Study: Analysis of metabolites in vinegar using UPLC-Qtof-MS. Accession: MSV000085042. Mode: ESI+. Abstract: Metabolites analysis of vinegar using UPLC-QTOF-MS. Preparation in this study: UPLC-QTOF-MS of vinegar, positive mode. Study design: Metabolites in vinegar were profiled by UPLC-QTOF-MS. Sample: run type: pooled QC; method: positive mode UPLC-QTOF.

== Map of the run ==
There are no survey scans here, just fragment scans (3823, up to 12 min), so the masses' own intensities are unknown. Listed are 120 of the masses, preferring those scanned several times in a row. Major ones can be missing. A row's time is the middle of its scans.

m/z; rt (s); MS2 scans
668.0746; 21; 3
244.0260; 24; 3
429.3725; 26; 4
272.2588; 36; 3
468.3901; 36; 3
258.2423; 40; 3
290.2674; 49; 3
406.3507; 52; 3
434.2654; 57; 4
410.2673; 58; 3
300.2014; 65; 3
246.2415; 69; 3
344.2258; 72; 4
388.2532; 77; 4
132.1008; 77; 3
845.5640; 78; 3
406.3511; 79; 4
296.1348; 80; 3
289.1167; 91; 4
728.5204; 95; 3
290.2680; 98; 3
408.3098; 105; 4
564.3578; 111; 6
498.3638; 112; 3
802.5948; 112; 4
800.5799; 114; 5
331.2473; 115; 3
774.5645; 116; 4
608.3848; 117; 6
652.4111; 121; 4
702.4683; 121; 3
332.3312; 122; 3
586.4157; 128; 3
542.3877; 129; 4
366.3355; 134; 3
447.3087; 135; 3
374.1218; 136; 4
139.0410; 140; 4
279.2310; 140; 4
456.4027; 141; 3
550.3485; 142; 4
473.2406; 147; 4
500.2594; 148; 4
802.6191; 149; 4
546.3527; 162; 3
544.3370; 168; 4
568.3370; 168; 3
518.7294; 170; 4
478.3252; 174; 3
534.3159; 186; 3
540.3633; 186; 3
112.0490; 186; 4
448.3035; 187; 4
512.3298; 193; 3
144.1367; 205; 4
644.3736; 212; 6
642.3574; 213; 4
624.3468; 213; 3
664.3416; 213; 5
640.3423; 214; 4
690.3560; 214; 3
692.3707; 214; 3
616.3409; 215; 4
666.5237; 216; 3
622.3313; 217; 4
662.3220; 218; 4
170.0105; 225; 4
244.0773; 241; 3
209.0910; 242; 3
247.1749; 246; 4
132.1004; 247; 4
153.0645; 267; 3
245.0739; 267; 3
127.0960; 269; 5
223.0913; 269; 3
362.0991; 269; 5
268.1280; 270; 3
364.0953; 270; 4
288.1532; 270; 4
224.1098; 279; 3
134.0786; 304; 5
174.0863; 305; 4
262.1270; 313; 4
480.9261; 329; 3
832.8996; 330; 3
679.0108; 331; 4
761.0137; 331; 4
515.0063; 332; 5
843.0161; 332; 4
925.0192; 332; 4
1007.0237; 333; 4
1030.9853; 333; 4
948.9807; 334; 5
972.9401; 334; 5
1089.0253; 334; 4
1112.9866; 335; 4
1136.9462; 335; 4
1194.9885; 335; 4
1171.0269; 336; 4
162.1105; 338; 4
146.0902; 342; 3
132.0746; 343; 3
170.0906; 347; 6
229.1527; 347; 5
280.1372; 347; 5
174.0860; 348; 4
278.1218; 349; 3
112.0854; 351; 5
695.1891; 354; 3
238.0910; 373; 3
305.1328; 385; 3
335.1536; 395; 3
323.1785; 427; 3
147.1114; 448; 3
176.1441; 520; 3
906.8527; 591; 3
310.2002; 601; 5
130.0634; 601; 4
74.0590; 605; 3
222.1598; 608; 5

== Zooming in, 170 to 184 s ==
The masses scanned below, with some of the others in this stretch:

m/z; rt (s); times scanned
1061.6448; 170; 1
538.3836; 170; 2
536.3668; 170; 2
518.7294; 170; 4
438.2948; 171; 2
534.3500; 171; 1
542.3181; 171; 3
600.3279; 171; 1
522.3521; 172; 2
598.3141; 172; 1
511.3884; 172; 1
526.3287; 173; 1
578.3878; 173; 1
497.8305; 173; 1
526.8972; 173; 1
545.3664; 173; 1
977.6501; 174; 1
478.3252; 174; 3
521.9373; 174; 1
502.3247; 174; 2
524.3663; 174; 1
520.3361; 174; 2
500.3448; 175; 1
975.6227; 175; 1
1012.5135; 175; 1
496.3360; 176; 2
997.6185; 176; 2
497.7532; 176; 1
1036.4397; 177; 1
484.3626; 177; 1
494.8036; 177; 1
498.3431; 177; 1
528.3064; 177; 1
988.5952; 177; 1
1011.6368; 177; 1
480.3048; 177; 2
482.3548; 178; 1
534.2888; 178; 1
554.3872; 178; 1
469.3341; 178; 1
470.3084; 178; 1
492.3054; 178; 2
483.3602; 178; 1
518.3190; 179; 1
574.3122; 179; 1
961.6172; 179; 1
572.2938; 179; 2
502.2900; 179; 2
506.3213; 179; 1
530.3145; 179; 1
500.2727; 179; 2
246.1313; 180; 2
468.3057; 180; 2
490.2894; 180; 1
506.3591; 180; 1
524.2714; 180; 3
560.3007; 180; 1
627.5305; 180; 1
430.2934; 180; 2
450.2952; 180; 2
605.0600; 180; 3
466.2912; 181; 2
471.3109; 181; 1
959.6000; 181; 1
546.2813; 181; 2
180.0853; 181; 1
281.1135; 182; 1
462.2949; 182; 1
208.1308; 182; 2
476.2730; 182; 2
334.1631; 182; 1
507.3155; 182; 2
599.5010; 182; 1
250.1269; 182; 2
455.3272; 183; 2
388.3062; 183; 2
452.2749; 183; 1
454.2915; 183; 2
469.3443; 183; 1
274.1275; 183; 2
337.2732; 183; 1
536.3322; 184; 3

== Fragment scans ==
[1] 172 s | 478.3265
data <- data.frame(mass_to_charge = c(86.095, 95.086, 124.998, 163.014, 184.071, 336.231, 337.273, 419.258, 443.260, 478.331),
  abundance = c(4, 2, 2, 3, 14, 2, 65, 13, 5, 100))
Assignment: Tentatively the lipid LPE O-19:2 (C24H48NO6P, [M+H]+).
Peak formulas, by exact mass: 86.095: C5H12N+; 163.014: C5H8O4P+; 184.071: C5H15NO4P+; 337.273: C21H37O3+; 419.258: C21H40O6P+ loss of C3H9N; 478.331: C24H49NO6P+ precursor

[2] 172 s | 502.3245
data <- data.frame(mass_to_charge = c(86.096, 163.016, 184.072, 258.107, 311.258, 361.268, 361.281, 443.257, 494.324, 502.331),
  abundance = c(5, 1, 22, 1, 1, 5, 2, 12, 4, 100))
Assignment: The ion is C26H49NO6P+. Another ion of the same compound would help confirm this.
Peak formulas, by exact mass: 86.096: C5H12N+; 184.072: C5H15NO4P+; 258.107: C8H21NO6P+; 311.258: C19H35O3+; 361.268: C23H37O3+; 361.281: C20H42O3P+; 443.257: C23H40O6P+ loss of C3H9N; 502.331: C26H49NO6P+ precursor

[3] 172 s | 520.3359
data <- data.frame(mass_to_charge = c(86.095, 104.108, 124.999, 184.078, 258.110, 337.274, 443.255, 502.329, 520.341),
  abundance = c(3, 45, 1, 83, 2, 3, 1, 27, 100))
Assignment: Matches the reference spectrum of LPC 18:2: C26H50NO7P, ion [M+H]+.
Peak formulas, by exact mass: 86.095: C5H12N+; 104.108: C5H14NO+; 337.274: C21H37O3+; 443.255: C23H40O6P+; 502.329: C26H49NO6P+ loss of H2O; 520.341: C26H51NO7P+ precursor

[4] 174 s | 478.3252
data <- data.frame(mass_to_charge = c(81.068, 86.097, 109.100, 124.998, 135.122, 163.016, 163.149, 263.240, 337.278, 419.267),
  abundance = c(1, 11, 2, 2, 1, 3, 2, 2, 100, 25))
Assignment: The ion is C24H49NO6P+. Another ion of the same compound would help confirm this.

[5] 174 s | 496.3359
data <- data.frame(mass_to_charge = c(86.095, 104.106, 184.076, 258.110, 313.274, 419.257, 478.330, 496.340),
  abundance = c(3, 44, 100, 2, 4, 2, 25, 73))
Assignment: The ion is C24H51NO7P+. May be an in-source fragment.
Peak formulas, by exact mass: 104.106: C5H14NO+; 184.076: C12H10NO+; 478.330: C24H49NO6P+ loss of H2O; 496.340: C24H51NO7P+ precursor

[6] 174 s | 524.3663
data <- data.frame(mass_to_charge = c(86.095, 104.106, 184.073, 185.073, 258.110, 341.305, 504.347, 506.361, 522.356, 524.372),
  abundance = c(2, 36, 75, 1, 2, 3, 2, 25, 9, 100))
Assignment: Lipid: LPC 18:0 (C26H54NO7P, [M+H]+).
Peak formulas, by exact mass: 104.106: C5H14NO+; 506.361: C26H53NO6P+ loss of H2O; 524.372: C26H55NO7P+ precursor

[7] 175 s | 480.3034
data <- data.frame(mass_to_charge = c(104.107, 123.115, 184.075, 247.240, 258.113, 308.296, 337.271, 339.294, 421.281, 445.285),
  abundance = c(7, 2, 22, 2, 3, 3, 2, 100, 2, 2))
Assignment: The ion is C23H47NO7P+. Some main peaks are unassigned, so the spectrum may be mixed.

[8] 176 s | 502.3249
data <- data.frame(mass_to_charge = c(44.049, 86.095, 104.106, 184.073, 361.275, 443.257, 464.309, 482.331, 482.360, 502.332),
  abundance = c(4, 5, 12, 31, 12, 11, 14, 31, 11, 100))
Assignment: Tentative composition C26H49NO6P+.
Peak formulas, by exact mass: 44.049: C2H6N+; 86.095: C5H12N+; 104.106: C5H14NO+; 361.275: C23H37O3+; 443.257: C23H40O6P+ loss of C3H9N; 464.309: C23H47NO6P+ loss of C3H2; 502.332: C26H49NO6P+ precursor

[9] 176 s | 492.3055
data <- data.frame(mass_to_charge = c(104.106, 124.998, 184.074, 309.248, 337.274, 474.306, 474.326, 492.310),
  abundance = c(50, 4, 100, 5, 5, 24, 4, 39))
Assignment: [M+H]+ of LPC 16:2, C24H46NO7P (rule-based lipid annotation).
Peak formulas, by exact mass: 104.106: C5H14NO+; 124.998: C2H6O4P+; 337.274: C21H37O3+; 492.310: C24H47NO7P+ precursor

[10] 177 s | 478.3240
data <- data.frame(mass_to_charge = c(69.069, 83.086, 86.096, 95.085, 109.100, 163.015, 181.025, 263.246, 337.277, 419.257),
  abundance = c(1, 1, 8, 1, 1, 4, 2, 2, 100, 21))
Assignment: Tentative composition C24H49NO6P+.

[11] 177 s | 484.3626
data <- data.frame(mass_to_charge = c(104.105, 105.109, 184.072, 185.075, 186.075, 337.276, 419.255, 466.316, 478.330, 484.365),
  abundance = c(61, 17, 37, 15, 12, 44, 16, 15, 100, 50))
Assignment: The ion is C24H53NO6P+. The selected precursor is its M+2 isotope peak.

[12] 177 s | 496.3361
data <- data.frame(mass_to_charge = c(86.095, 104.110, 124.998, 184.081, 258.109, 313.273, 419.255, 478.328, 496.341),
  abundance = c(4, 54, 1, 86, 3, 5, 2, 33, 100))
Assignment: The ion is C24H51NO7P+. May be an in-source fragment.

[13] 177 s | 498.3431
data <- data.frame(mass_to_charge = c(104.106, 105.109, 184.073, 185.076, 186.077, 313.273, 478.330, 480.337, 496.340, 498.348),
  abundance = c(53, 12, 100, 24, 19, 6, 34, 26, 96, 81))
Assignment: The ion is C24H51NO7P+. The selected precursor is its M+2 isotope peak.

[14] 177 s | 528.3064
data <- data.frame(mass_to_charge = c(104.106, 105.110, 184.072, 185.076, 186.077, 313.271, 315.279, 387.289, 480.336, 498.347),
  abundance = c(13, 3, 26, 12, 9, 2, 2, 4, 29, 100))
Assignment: The ion is C25H48NNaO7P+. Another ion of the same compound would help confirm this. Some main peaks are unassigned, so the spectrum may be mixed.

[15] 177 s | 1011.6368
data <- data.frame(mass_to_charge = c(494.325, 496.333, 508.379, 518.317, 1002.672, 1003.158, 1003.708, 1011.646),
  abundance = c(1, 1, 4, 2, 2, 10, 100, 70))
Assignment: Tentative composition C50H97N2O14P2+. Another ion of the same compound would help confirm this. Some main peaks are unassigned, so the spectrum may be mixed.

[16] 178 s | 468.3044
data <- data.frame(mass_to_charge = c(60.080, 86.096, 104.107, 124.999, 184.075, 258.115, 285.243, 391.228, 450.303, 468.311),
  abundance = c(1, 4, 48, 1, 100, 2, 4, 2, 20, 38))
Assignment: lysophosphatidylcholine; LPC 14:0; C22H46NO7P; [M+H]+. The spectrum gives chain length, not branching or attachment site.
Peak formulas, by exact mass: 86.096: C5H12N+; 104.107: C5H14NO+; 184.075: C12H10NO+

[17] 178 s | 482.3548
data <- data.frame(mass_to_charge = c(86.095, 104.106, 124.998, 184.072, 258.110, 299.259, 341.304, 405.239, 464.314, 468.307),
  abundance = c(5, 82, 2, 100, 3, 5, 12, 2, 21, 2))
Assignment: Likely the lipid LPC O-16:0 (C24H52NO6P, [M+H]+).
Peak formulas, by exact mass: 86.095: C5H12N+; 104.106: C5H14NO+; 341.304: C21H41O3+

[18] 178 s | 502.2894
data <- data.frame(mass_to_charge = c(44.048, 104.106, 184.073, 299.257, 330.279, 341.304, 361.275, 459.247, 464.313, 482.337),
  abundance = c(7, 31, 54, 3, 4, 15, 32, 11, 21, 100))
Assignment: The ion is C23H46NNaO7P+. Likely class: Glycerophospholipids. Another ion of the same compound would help confirm this.
Peak formulas, by exact mass: 44.048: C2H6N+; 104.106: C5H14NO+; 330.279: C22H36NO+; 341.304: C21H41O3+; 459.247: C21H41NaO7P+ loss of C2H5N

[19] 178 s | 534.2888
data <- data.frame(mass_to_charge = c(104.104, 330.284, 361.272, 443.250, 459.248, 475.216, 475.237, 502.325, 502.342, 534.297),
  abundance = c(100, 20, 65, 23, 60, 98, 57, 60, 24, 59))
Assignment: Tentative composition C24H50KNO7P+.
Peak formulas, by exact mass: 361.272: C23H37O3+; 475.216: C21H41KO7P+ loss of C3H9N; 534.297: C24H50KNO7P+ precursor

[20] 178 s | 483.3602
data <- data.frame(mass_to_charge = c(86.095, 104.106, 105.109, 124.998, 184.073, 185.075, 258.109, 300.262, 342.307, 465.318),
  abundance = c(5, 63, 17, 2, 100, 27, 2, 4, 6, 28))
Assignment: Likely the lipid LPC O-16:0 (C24H52NO6P, [M+H]+). The selected precursor is its M+1 isotope peak.

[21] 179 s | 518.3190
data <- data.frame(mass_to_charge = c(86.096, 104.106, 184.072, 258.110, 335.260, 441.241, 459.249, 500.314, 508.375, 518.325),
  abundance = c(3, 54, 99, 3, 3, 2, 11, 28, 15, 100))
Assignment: The ion is C24H50NNaO7P+. Another ion of the same compound would help confirm this.
Peak formulas, by exact mass: 104.106: C5H14NO+; 459.249: C21H41NaO7P+ loss of C3H9N; 518.325: C24H50NNaO7P+ precursor

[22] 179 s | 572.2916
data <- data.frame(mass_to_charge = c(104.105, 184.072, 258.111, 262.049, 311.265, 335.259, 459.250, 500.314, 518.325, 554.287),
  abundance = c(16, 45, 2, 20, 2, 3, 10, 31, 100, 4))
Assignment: Small ions: 104.105 C5H14NO+. Ranked ion formulas (unconfirmed): C26H48NNaO9P+, score 0.55. If right, neutral C26H48NO9P, [M+Na]+.

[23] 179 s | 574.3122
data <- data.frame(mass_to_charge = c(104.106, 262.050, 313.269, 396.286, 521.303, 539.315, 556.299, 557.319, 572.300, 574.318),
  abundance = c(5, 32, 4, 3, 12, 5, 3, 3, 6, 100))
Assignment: Small ions: 104.106 C5H14NO+. Ranked ion formulas (unconfirmed): C27H48N3O8S+, score 0.21.

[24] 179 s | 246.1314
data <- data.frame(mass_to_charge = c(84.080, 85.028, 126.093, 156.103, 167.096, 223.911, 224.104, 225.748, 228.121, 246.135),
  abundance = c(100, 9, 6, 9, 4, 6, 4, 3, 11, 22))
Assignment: The ion is C11H20NO5+. This scan alone may not settle the call.
Peak formulas, by exact mass: 84.080: C5H10N+; 85.028: C4H5O2+; 228.121: C11H18NO4+ loss of H2O

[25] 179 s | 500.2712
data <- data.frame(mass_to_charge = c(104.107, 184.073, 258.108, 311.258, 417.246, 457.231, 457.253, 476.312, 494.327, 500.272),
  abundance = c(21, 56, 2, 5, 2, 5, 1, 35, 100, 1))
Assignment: [M+H]+ of LPC 17:5, C25H42NO7P (rule-based lipid annotation).
Peak formulas, by exact mass: 104.107: C5H14NO+; 311.258: C19H35O3+; 457.231: C23H38O7P+ loss of C2H5N; 500.272: C25H43NO7P+ precursor

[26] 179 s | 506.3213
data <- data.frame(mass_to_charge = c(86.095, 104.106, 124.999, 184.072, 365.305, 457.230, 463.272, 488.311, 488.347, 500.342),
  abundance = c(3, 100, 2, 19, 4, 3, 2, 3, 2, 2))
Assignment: C25H49NO7P+; most likely C25H48NO7P as [M+H]+. No structure assigned. Likely class: Glycerophospholipids.
Peak formulas, by exact mass: 104.106: C5H14NO+; 184.072: C5H15NO4P+

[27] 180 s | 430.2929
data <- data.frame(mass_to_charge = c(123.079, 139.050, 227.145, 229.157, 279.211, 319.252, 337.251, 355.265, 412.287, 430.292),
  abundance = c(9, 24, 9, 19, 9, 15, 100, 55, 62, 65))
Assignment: Tentative composition C26H40NO4+.
Peak formulas, by exact mass: 123.079: C8H11O+; 229.157: C16H21O+; 279.211: C21H27+; 337.251: C24H33O+ loss of C2H7NO3; 355.265: C24H35O2+ loss of C2H5NO2; 412.287: C26H38NO3+ loss of H2O; 430.292: C26H40NO4+ precursor

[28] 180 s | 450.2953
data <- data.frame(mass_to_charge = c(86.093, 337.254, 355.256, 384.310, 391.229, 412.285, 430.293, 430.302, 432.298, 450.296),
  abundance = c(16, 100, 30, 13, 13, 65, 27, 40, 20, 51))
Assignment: The ion is C22H45NO6P+. Another ion of the same compound would help confirm this.

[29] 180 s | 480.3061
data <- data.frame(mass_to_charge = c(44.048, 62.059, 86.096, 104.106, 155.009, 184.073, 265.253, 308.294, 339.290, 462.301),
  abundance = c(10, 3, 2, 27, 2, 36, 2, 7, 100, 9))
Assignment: The ion is C23H47NO7P+. May be an in-source fragment.
Peak formulas, by exact mass: 44.048: C2H6N+; 104.106: C5H14NO+; 308.294: C20H38NO+; 339.290: C21H39O3+

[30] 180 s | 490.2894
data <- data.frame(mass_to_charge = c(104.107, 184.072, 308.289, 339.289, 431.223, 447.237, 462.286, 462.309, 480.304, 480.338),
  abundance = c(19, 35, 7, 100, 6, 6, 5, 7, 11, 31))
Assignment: Appears at about the same time as scan 16, and together they fit one molecule, C22H46NO7P, as [M+H]+ there and [M+Na]+ here. Likely the lipid LPC 14:0 (C22H46NO7P, [M+Na]+). Another ion of the same compound would help confirm this.
Peak formulas, by exact mass: 104.107: C5H14NO+

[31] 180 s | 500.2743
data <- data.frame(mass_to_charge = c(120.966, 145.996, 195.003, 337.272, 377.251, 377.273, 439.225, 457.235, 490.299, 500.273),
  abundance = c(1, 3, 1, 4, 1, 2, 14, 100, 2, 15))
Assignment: Ranked ion formulas (unconfirmed): C25H43NO7P+, score 0.20.

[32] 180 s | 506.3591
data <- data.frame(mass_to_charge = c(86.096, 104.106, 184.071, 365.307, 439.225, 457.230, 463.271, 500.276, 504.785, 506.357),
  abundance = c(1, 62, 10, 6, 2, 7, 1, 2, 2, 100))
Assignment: Likely the lipid LPC O-18:2 (C26H52NO6P, [M+H]+).
Peak formulas, by exact mass: 104.106: C5H14NO+; 184.071: C5H15NO4P+; 365.307: C23H41O3+; 506.357: C26H53NO6P+ precursor

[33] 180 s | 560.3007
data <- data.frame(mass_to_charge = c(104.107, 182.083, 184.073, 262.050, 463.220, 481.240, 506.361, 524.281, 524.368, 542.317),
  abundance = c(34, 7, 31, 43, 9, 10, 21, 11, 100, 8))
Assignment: Losses from the precursor: 2 H2O to 524.281. Small ions: 104.107 C5H14NO+.

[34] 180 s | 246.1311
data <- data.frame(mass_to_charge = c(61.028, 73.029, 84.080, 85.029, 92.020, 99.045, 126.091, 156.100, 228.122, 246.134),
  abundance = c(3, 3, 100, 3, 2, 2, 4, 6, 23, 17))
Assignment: The ion is C11H20NO5+.
Peak formulas, by exact mass: 84.080: C5H10N+; 126.091: C7H12NO+; 156.100: C8H14NO2+ loss of C3H6O3; 228.122: C11H18NO4+ loss of H2O; 246.134: C11H20NO5+ precursor

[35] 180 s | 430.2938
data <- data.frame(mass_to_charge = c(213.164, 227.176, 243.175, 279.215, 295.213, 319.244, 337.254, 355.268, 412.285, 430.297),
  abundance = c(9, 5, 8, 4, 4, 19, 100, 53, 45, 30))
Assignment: The ion is C26H40NO4+.
Peak formulas, by exact mass: 213.164: C16H21+; 227.176: C17H23+; 243.175: C17H23O+; 319.244: C24H31+; 337.254: C24H33O+ loss of C2H7NO3; 412.285: C26H38NO3+ loss of H2O; 430.297: C26H40NO4+ precursor

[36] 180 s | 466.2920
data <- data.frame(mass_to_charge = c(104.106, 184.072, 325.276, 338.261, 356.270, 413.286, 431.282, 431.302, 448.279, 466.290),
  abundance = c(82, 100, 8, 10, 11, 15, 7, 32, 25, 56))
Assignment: The ion is C22H45NO7P+. Likely class: Glycerophospholipids.
Peak formulas, by exact mass: 104.106: C5H14NO+; 184.072: C5H15NO4P+; 448.279: C22H43NO6P+ loss of H2O; 466.290: C22H45NO7P+ precursor

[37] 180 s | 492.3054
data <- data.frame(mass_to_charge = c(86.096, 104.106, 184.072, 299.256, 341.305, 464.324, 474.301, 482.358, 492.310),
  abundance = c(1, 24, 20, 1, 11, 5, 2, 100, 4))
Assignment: Tentative composition C24H47NO7P+. Some main peaks are unassigned, so the spectrum may be mixed.

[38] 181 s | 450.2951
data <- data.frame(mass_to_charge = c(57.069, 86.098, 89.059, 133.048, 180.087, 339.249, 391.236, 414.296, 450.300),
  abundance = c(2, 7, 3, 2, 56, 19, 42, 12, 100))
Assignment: The ion is C22H45NO6P+. Another ion of the same compound would help confirm this.

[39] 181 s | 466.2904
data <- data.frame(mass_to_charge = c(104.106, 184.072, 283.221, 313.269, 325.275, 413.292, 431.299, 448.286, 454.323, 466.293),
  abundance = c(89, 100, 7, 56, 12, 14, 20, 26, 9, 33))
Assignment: The ion is C22H45NO7P+.
Peak formulas, by exact mass: 104.106: C5H14NO+; 184.072: C5H15NO4P+; 313.269: C19H37O3+; 325.275: C20H37O3+; 466.293: C22H45NO7P+ precursor

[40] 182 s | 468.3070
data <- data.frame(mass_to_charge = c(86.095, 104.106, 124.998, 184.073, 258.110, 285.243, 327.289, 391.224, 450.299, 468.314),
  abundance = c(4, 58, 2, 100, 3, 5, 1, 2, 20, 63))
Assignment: LPC 14:0, C22H46NO7P, [M+H]+; lysophosphatidylcholine by its class-specific fragments.
Peak formulas, by exact mass: 86.095: C5H12N+; 104.106: C5H14NO+; 285.243: C17H33O3+; 450.299: C22H45NO6P+ loss of H2O

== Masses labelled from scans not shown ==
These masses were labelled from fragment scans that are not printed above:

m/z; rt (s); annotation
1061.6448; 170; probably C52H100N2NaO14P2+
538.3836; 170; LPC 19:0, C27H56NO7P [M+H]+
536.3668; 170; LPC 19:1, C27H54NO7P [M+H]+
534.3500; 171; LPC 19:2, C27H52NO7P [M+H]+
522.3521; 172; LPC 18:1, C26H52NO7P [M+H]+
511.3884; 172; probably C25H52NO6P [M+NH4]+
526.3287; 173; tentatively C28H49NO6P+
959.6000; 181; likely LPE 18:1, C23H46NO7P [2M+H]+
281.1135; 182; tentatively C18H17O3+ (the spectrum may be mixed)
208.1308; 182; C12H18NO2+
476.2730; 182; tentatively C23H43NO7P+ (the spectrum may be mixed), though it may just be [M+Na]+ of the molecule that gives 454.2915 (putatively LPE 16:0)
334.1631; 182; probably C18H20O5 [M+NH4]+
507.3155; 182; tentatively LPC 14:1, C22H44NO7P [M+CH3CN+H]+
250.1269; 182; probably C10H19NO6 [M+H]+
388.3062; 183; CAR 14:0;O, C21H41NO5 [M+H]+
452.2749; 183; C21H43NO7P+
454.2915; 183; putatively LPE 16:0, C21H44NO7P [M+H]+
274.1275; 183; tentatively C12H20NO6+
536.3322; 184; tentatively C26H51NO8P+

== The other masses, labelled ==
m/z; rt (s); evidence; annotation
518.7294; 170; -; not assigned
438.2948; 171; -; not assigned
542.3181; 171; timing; probably [M+Na]+ of the molecule that gives 520.3361 (putatively LPC 18:2)
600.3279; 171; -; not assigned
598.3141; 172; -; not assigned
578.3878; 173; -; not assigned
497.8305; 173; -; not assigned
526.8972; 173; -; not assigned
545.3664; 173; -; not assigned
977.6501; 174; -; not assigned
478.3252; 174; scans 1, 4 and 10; tentatively LPE O-19:2, C24H48NO6P [M+H]+
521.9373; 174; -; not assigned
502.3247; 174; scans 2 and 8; probably C26H49NO6P+
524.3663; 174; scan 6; LPC 18:0, C26H54NO7P [M+H]+
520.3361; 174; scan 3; putatively LPC 18:2, C26H50NO7P [M+H]+
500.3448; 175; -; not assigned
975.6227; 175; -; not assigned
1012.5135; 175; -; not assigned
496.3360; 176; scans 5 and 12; C24H51NO7P+
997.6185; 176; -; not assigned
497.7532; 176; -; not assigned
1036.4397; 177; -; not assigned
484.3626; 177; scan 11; perhaps an isotope peak of C24H53NO6P+
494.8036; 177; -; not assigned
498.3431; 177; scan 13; perhaps an isotope peak of C24H51NO7P+
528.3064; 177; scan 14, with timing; probably [M+Na]+ of the molecule that gives 506.3213 (C25H48NO7P)
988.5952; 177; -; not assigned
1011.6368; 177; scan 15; tentatively C50H97N2O14P2+ (the spectrum may be mixed)
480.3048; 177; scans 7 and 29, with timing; probably [M+H]+ of the molecule that gives 959.6000 (likely LPE 18:1)
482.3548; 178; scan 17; likely LPC O-16:0, C24H52NO6P [M+H]+
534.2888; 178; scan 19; tentatively C24H50KNO7P+
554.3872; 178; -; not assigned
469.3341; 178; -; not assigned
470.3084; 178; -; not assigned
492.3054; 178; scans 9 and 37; LPC 16:2, C24H46NO7P [M+H]+
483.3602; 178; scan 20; perhaps an isotope peak of C24H53NO6P+
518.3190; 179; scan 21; probably C24H50NNaO7P+
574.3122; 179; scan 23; not assigned
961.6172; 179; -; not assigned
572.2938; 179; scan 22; not assigned
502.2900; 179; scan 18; probably C23H46NNaO7P+
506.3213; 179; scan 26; probably C25H48NO7P [M+H]+
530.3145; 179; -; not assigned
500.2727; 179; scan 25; LPC 17:5, C25H42NO7P [M+H]+
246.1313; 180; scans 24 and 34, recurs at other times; probably C11H20NO5+ (perhaps background, or a peak's tail)
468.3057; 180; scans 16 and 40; LPC 14:0, C22H46NO7P [M+H]+
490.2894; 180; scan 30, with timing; probably [M+Na]+ of the molecule that gives 468.3057 (LPC 14:0)
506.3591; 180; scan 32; likely LPC O-18:2, C26H52NO6P [M+H]+
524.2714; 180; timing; probably [M+2Na-H]+ of the molecule that gives 959.6000 (likely LPE 18:1)
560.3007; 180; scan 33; not assigned
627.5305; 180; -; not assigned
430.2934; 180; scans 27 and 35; tentatively C26H40NO4+
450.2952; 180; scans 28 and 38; probably C22H45NO6P+
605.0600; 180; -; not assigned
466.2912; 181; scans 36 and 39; C22H45NO7P+
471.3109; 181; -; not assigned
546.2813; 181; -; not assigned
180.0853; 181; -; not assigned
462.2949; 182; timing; probably [M+H-H2O]+ of the molecule that gives 959.6000 (likely LPE 18:1)
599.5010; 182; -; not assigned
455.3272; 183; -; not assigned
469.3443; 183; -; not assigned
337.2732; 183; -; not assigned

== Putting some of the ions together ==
- At 174 s, 2 masses probably come from one molecule, putatively LPC 18:2 (C26H50NO7P): 520.3361 [M+H]+ and 542.3181 [M+Na]+.
- At 179 s, 2 masses probably come from one molecule, C25H48NO7P: 506.3213 [M+H]+ and 528.3064 [M+Na]+.
- At 180 s, 2 masses probably come from one molecule, LPC 14:0 (C22H46NO7P): 468.3057 [M+H]+ and 490.2894 [M+Na]+.
- At 181 s, 4 masses probably come from one molecule, likely LPE 18:1 (C23H46NO7P): 959.6000 [2M+H]+, 480.3048 [M+H]+, 462.2949 [M+H-H2O]+ and 524.2714 [M+2Na-H]+.